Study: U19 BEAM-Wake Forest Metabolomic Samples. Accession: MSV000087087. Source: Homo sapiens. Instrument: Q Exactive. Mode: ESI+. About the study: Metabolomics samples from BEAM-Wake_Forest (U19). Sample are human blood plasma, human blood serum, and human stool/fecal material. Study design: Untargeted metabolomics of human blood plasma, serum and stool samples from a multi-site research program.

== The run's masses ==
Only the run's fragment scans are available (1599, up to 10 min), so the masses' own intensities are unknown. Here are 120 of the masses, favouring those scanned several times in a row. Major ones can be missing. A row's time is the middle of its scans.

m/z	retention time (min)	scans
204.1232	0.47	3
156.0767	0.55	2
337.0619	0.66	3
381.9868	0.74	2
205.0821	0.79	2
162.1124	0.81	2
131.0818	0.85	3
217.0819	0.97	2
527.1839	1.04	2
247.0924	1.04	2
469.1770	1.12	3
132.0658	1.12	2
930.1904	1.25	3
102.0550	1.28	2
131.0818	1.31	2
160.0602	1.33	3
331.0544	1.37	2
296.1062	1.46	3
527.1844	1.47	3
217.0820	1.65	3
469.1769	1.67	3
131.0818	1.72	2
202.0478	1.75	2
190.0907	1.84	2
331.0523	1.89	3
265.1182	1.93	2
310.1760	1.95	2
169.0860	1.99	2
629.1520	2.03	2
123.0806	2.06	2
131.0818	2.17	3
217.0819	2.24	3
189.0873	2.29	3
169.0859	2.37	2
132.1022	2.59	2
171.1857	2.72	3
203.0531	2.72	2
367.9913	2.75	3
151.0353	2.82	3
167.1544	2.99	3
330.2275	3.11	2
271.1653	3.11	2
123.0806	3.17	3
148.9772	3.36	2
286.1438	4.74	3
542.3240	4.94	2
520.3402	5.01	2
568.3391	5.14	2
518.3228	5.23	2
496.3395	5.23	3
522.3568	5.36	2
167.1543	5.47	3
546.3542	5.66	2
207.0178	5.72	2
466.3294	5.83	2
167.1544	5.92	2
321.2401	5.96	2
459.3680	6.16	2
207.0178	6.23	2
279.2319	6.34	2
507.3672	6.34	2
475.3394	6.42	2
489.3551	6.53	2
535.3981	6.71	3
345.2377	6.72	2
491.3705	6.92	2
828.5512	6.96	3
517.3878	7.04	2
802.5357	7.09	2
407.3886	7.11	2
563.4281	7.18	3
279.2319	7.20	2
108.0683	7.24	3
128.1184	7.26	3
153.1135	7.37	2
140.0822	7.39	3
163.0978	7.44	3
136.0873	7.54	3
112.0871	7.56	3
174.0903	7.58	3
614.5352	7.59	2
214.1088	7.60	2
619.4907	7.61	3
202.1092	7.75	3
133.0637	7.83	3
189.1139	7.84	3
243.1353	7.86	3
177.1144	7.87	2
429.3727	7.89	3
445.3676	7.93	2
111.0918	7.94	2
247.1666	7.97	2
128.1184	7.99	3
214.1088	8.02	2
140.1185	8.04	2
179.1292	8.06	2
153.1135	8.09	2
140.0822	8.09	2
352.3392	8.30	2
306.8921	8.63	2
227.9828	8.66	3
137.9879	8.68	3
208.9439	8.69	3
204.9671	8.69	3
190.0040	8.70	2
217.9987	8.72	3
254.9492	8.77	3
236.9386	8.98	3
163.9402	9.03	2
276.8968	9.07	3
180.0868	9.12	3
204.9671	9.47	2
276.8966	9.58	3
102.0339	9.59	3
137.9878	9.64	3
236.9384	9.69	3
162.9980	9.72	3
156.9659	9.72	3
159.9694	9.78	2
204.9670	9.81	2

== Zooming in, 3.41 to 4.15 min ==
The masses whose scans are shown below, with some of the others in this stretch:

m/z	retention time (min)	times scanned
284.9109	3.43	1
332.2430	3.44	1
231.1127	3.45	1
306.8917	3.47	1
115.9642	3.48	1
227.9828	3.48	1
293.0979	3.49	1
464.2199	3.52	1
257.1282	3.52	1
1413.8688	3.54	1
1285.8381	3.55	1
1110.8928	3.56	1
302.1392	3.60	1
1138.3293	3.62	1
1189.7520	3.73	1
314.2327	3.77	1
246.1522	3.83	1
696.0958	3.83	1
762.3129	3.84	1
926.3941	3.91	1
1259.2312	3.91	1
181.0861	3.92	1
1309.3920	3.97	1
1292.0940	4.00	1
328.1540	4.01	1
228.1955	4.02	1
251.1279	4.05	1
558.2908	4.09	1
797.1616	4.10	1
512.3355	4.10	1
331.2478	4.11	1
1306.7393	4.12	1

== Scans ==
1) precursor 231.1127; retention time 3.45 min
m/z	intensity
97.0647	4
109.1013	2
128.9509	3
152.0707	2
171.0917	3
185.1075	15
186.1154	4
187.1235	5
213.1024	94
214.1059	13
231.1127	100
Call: Ion C13H15N2O2+, likely [M+H]+ of C13H14N2O2; structure open.
Peak assignments:
- 185.1075 = C12H13N2+ (loss of CH2O2)
- 187.1235 = C12H15N2+ (loss of CO2)
- 213.1024 = C13H13N2O+ (loss of H2O)
- 231.1127 = C13H15N2O2+ (precursor)

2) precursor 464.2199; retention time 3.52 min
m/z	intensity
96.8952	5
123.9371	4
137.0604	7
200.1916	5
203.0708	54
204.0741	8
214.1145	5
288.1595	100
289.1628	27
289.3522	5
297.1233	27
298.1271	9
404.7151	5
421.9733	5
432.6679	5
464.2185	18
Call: Best ion formula, uncertain: C26H30N3O5+. A better scan would help confirm this.
Peak assignments:
- 137.0604 = C8H9O2+
- 203.0708 = C12H11O3+
- 288.1595 = C17H22NO3+ (loss of C9H8N2O2)
- 297.1233 = C17H17N2O3+ (loss of C9H13NO2)
- 464.2185 = C26H30N3O5+ (precursor)

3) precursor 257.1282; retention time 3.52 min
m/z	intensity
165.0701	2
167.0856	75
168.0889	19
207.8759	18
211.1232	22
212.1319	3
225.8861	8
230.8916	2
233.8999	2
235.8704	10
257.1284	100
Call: Ion formula C15H17N2O2+; adduct and structure open.
Peak assignments:
- 167.0856 = C13H11+ (loss of C2H6N2O2)
- 211.1232 = C14H15N2+ (loss of CH2O2)
- 257.1284 = C15H17N2O2+ (precursor)

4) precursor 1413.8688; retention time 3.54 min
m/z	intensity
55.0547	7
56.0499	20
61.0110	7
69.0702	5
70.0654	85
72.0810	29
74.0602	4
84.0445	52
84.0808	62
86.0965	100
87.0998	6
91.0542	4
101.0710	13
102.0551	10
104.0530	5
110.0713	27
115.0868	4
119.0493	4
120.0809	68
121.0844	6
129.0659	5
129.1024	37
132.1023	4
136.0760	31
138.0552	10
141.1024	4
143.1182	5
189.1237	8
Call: Fragments with one fitting formula: 138.0552 C7H8NO2+, 136.0760 C8H10NO+, 129.1024 C6H13N2O+, 120.0809 C8H10N+, 110.0713 C5H8N3+, 102.0551 C4H8NO2+, 101.0710 C4H9N2O+, 86.0965 C5H12N+, 84.0808 C5H10N+, 84.0445 C4H6NO+, 72.0810 C4H10N+, 70.0654 C4H8N+, 69.0702 C5H9+, 56.0499 C3H6N+, 55.0547 C4H7+.

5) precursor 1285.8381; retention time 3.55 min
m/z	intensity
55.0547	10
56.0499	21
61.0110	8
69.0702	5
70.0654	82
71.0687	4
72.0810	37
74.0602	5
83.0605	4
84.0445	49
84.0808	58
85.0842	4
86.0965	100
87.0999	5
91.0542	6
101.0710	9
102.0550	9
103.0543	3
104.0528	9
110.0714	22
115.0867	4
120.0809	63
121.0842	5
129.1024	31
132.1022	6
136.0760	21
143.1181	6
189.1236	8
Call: Fragments with one fitting formula: 143.1181 C7H15N2O+, 136.0760 C8H10NO+, 132.1022 C6H14NO2+, 129.1024 C6H13N2O+, 120.0809 C8H10N+, 110.0714 C5H8N3+, 102.0550 C4H8NO2+, 101.0710 C4H9N2O+, 91.0542 C7H7+, 86.0965 C5H12N+, 84.0808 C5H10N+, 84.0445 C4H6NO+, 72.0810 C4H10N+, 70.0654 C4H8N+, 69.0702 C5H9+, 56.0499 C3H6N+, 55.0547 C4H7+.

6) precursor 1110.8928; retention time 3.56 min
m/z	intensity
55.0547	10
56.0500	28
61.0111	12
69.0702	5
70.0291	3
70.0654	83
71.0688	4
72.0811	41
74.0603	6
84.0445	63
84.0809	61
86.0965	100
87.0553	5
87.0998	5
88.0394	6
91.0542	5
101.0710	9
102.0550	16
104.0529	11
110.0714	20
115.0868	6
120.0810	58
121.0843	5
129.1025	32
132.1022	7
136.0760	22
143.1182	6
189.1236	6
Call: Fragments with one fitting formula: 143.1182 C7H15N2O+, 136.0760 C8H10NO+, 132.1022 C6H14NO2+, 129.1025 C6H13N2O+, 120.0810 C8H10N+, 115.0868 C5H11N2O+, 110.0714 C5H8N3+, 102.0550 C4H8NO2+, 101.0710 C4H9N2O+, 91.0542 C7H7+, 88.0394 C3H6NO2+, 86.0965 C5H12N+, 84.0809 C5H10N+, 84.0445 C4H6NO+, 74.0603 C3H8NO+, 72.0811 C4H10N+, 70.0654 C4H8N+, 56.0500 C3H6N+, 55.0547 C4H7+.

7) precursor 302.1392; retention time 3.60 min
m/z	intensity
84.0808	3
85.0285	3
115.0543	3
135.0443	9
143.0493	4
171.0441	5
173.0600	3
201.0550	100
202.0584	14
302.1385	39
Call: Ion formula C17H20NO4+; adduct and structure open. Likely class: Benzodioxoles.
Peak assignments:
- 135.0443 = C8H7O2+ (loss of C9H13NO2)
- 143.0493 = C10H7O+ (loss of C7H13NO3)
- 171.0441 = C11H7O2+ (loss of C6H13NO2)
- 201.0550 = C12H9O3+ (loss of C5H11NO)
- 302.1385 = C17H20NO4+ (precursor)

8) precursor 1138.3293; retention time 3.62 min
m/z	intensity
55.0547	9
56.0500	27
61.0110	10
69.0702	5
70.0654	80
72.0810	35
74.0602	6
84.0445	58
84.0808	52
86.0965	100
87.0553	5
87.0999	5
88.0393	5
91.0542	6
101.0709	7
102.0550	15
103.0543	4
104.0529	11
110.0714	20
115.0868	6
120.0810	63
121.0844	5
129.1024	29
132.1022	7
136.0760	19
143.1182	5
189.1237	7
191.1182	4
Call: Fragments with one fitting formula: 143.1182 C7H15N2O+, 136.0760 C8H10NO+, 132.1022 C6H14NO2+, 129.1024 C6H13N2O+, 120.0810 C8H10N+, 115.0868 C5H11N2O+, 110.0714 C5H8N3+, 102.0550 C4H8NO2+, 101.0709 C4H9N2O+, 91.0542 C7H7+, 88.0393 C3H6NO2+, 86.0965 C5H12N+, 84.0808 C5H10N+, 84.0445 C4H6NO+, 74.0602 C3H8NO+, 72.0810 C4H10N+, 70.0654 C4H8N+, 56.0500 C3H6N+, 55.0547 C4H7+.

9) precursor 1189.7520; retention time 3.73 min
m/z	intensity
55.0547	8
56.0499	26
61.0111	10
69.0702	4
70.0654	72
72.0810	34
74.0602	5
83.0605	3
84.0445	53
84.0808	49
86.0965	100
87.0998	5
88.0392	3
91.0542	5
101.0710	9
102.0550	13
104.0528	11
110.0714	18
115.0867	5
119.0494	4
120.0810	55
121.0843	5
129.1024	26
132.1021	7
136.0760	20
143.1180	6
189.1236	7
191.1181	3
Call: Fragments with one fitting formula: 143.1180 C7H15N2O+, 136.0760 C8H10NO+, 132.1021 C6H14NO2+, 129.1024 C6H13N2O+, 120.0810 C8H10N+, 110.0714 C5H8N3+, 102.0550 C4H8NO2+, 101.0710 C4H9N2O+, 86.0965 C5H12N+, 84.0808 C5H10N+, 84.0445 C4H6NO+, 74.0602 C3H8NO+, 72.0810 C4H10N+, 70.0654 C4H8N+, 56.0499 C3H6N+, 55.0547 C4H7+.

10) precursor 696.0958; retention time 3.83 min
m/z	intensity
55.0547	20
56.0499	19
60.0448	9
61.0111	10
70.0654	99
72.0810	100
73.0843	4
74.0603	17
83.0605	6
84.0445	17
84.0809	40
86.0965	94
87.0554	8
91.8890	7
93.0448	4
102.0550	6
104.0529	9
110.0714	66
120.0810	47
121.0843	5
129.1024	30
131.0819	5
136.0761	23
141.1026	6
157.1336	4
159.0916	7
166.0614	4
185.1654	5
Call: Fragments with one fitting formula: 159.0916 C10H11N2+, 141.1026 C7H13N2O+, 136.0761 C8H10NO+, 131.0819 C5H11N2O2+, 129.1024 C6H13N2O+, 120.0810 C8H10N+, 110.0714 C5H8N3+, 102.0550 C4H8NO2+, 87.0554 C3H7N2O+, 86.0965 C5H12N+, 84.0809 C5H10N+, 84.0445 C4H6NO+, 83.0605 C4H7N2+, 74.0603 C3H8NO+, 72.0810 C4H10N+, 70.0654 C4H8N+, 60.0448 C2H6NO+, 56.0499 C3H6N+, 55.0547 C4H7+. Tentative formulas, best first: C20H31N3O20PS+ 0.13.

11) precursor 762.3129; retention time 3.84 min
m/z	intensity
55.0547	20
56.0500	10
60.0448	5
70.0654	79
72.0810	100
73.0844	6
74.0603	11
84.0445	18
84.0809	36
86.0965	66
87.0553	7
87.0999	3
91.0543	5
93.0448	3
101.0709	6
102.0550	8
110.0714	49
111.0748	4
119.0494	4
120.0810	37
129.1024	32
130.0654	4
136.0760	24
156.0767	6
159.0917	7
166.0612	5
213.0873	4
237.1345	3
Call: Fragments with one fitting formula: 159.0917 C10H11N2+, 156.0767 C6H10N3O2+, 136.0760 C8H10NO+, 129.1024 C6H13N2O+, 120.0810 C8H10N+, 110.0714 C5H8N3+, 102.0550 C4H8NO2+, 101.0709 C4H9N2O+, 87.0553 C3H7N2O+, 86.0965 C5H12N+, 84.0809 C5H10N+, 84.0445 C4H6NO+, 74.0603 C3H8NO+, 72.0810 C4H10N+, 70.0654 C4H8N+, 56.0500 C3H6N+, 55.0547 C4H7+.

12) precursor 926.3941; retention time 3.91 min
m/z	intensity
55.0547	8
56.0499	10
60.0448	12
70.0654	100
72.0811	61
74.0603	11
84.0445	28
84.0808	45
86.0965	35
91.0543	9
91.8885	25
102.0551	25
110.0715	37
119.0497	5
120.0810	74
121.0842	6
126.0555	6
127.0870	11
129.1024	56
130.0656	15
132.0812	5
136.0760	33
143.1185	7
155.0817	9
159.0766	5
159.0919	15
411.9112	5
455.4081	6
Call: Fragments with one fitting formula: 159.0919 C10H11N2+, 159.0766 C6H11N2O3+, 155.0817 C7H11N2O2+, 143.1185 C7H15N2O+, 136.0760 C8H10NO+, 132.0812 C9H10N+, 130.0656 C9H8N+, 129.1024 C6H13N2O+, 127.0870 C6H11N2O+, 126.0555 C6H8NO2+, 120.0810 C8H10N+, 110.0715 C5H8N3+, 102.0551 C4H8NO2+, 91.0543 C7H7+, 86.0965 C5H12N+, 84.0808 C5H10N+, 84.0445 C4H6NO+, 74.0603 C3H8NO+, 72.0811 C4H10N+, 70.0654 C4H8N+, 60.0448 C2H6NO+, 56.0499 C3H6N+, 55.0547 C4H7+.

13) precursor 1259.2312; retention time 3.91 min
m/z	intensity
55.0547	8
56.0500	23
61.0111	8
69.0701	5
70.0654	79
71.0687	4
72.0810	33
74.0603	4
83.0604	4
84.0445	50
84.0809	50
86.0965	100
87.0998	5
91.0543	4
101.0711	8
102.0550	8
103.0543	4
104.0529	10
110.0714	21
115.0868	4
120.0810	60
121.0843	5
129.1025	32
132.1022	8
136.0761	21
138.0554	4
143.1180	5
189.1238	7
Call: Fragments with one fitting formula: 136.0761 C8H10NO+, 132.1022 C6H14NO2+, 129.1025 C6H13N2O+, 120.0810 C8H10N+, 110.0714 C5H8N3+, 102.0550 C4H8NO2+, 101.0711 C4H9N2O+, 86.0965 C5H12N+, 84.0809 C5H10N+, 84.0445 C4H6NO+, 72.0810 C4H10N+, 70.0654 C4H8N+, 69.0701 C5H9+, 56.0500 C3H6N+, 55.0547 C4H7+.

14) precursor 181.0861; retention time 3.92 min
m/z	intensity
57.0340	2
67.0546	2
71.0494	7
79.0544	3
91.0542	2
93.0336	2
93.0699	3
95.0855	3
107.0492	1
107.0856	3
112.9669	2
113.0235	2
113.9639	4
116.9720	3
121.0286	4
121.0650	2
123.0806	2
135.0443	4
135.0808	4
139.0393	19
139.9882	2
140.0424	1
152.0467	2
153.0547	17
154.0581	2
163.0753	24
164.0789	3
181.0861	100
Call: Ion C10H13O3+, likely [M+H]+ of C10H12O3; structure open.
Peak assignments:
- 57.0340 = C3H5O+ (loss of C7H8O2)
- 67.0546 = C5H7+ (loss of C5H6O3)
- 71.0494 = C4H7O+ (loss of C6H6O2)
- 79.0544 = C6H7+ (loss of C4H6O3)
- 91.0542 = C7H7+ (loss of C3H6O3)
- 93.0336 = C6H5O+ (loss of C4H8O2)
- 93.0699 = C7H9+ (loss of C3H4O3)
- 95.0855 = C7H11+ (loss of C3H2O3)
- 107.0492 = C7H7O+ (loss of C3H6O2)
- 107.0856 = C8H11+ (loss of C2H2O3)
- 113.0235 = C5H5O3+ (loss of C5H8)
- 121.0286 = C7H5O2+ (loss of C3H8O)
- 121.0650 = C8H9O+ (loss of C2H4O2)
- 123.0806 = C8H11O+ (loss of C2H2O2)
- 135.0443 = C8H7O2+ (loss of C2H6O)
- 135.0808 = C9H11O+ (loss of CH2O2)
- 139.0393 = C7H7O3+ (loss of C3H6)
- 153.0547 = C8H9O3+ (loss of C2H4)
- 163.0753 = C10H11O2+ (loss of H2O)
- 181.0861 = C10H13O3+ (precursor)
Candidates for C10H12O3 [M+H]+, with the chance of each:
- 1-(2,4-Dihydroxyphenyl)-1-butanone, CCCC(=O)c1ccc(O)cc1O, p=0.07
- 4-hydroxy-6-[(E)-pent-1-enyl]pyran-2-one, CCCC=Cc1cc(O)cc(=O)o1, p=0.05
- not listed, p=0.88

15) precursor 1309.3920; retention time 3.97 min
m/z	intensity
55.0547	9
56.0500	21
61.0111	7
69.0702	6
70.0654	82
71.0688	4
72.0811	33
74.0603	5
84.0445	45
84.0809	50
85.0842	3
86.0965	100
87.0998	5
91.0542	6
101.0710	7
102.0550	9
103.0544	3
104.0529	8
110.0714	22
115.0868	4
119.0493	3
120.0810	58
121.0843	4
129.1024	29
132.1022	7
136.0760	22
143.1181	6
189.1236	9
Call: Fragments with one fitting formula: 143.1181 C7H15N2O+, 136.0760 C8H10NO+, 132.1022 C6H14NO2+, 129.1024 C6H13N2O+, 120.0810 C8H10N+, 110.0714 C5H8N3+, 102.0550 C4H8NO2+, 101.0710 C4H9N2O+, 91.0542 C7H7+, 86.0965 C5H12N+, 84.0809 C5H10N+, 84.0445 C4H6NO+, 72.0811 C4H10N+, 70.0654 C4H8N+, 69.0702 C5H9+, 56.0500 C3H6N+, 55.0547 C4H7+.

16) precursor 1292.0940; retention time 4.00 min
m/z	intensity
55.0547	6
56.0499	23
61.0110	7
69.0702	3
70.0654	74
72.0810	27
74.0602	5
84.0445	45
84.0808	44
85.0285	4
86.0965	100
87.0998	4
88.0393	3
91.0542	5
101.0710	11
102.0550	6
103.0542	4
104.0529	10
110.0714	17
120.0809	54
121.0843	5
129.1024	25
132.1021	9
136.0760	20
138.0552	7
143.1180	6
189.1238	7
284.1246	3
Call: Fragments with one fitting formula: 143.1180 C7H15N2O+, 138.0552 C7H8NO2+, 136.0760 C8H10NO+, 132.1021 C6H14NO2+, 129.1024 C6H13N2O+, 120.0809 C8H10N+, 110.0714 C5H8N3+, 102.0550 C4H8NO2+, 101.0710 C4H9N2O+, 86.0965 C5H12N+, 84.0808 C5H10N+, 84.0445 C4H6NO+, 72.0810 C4H10N+, 70.0654 C4H8N+, 56.0499 C3H6N+, 55.0547 C4H7+.

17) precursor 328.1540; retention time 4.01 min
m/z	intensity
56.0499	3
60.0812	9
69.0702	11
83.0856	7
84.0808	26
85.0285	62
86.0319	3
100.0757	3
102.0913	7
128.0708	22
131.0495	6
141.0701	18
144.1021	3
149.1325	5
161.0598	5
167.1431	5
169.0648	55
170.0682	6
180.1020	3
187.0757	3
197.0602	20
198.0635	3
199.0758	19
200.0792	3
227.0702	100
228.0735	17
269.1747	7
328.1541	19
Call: Ion C19H22NO4+, likely [M+H]+ of C19H21NO4; structure open. Likely class: Benzodioxoles.
Peak assignments:
- 60.0812 = C3H10N+
- 69.0702 = C5H9+
- 83.0856 = C6H11+
- 84.0808 = C5H10N+
- 85.0285 = C4H5O2+
- 102.0913 = C5H12NO+
- 128.0708 = C6H10NO2+
- 131.0495 = C9H7O+ (loss of C10H15NO3)
- 141.0701 = C11H9+ (loss of C8H13NO4)
- 149.1325 = C11H17+ (loss of C8H5NO4)
- 161.0598 = C10H9O2+ (loss of C9H13NO2)
- 169.0648 = C12H9O+ (loss of C7H13NO3)
- 197.0602 = C13H9O2+ (loss of C6H13NO2)
- 199.0758 = C13H11O2+ (loss of C6H11NO2)
- 227.0702 = C14H11O3+ (loss of C5H11NO)
- 328.1541 = C19H22NO4+ (precursor)

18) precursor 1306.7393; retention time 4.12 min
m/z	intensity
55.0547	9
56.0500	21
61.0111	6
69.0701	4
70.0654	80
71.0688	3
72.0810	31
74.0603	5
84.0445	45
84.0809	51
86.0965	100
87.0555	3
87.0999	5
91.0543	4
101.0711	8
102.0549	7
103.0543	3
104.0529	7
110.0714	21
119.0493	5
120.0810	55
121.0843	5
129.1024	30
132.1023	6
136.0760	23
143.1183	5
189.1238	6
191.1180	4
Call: Fragments with one fitting formula: 136.0760 C8H10NO+, 132.1023 C6H14NO2+, 129.1024 C6H13N2O+, 120.0810 C8H10N+, 110.0714 C5H8N3+, 102.0549 C4H8NO2+, 101.0711 C4H9N2O+, 86.0965 C5H12N+, 84.0809 C5H10N+, 84.0445 C4H6NO+, 74.0603 C3H8NO+, 72.0810 C4H10N+, 70.0654 C4H8N+, 56.0500 C3H6N+, 55.0547 C4H7+.

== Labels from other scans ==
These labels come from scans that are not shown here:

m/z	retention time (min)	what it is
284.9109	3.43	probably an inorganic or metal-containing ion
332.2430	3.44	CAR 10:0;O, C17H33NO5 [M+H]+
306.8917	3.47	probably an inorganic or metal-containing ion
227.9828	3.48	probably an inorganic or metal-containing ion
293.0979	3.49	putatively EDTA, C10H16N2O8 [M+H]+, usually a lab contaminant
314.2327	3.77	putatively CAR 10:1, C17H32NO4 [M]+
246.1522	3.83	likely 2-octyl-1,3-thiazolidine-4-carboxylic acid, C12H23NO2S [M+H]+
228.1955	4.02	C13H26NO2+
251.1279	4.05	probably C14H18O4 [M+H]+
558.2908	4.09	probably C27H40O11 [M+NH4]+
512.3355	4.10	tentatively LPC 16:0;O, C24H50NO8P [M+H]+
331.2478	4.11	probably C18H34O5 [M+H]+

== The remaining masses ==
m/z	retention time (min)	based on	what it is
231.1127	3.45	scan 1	probably C13H14N2O2 [M+H]+
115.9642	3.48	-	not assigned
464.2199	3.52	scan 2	tentatively C26H30N3O5+
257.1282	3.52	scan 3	C15H17N2O2+
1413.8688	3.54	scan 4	not assigned
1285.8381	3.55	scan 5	not assigned
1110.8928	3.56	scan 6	not assigned
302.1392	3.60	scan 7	C17H20NO4+
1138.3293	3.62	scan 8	not assigned
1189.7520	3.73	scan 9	not assigned
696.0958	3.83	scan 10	not assigned
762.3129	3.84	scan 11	not assigned
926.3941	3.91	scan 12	not assigned
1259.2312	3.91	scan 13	not assigned
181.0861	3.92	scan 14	probably C10H12O3 [M+H]+
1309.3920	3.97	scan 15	not assigned
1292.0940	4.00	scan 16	not assigned
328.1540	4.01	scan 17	probably C19H21NO4 [M+H]+
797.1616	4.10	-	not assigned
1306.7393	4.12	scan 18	not assigned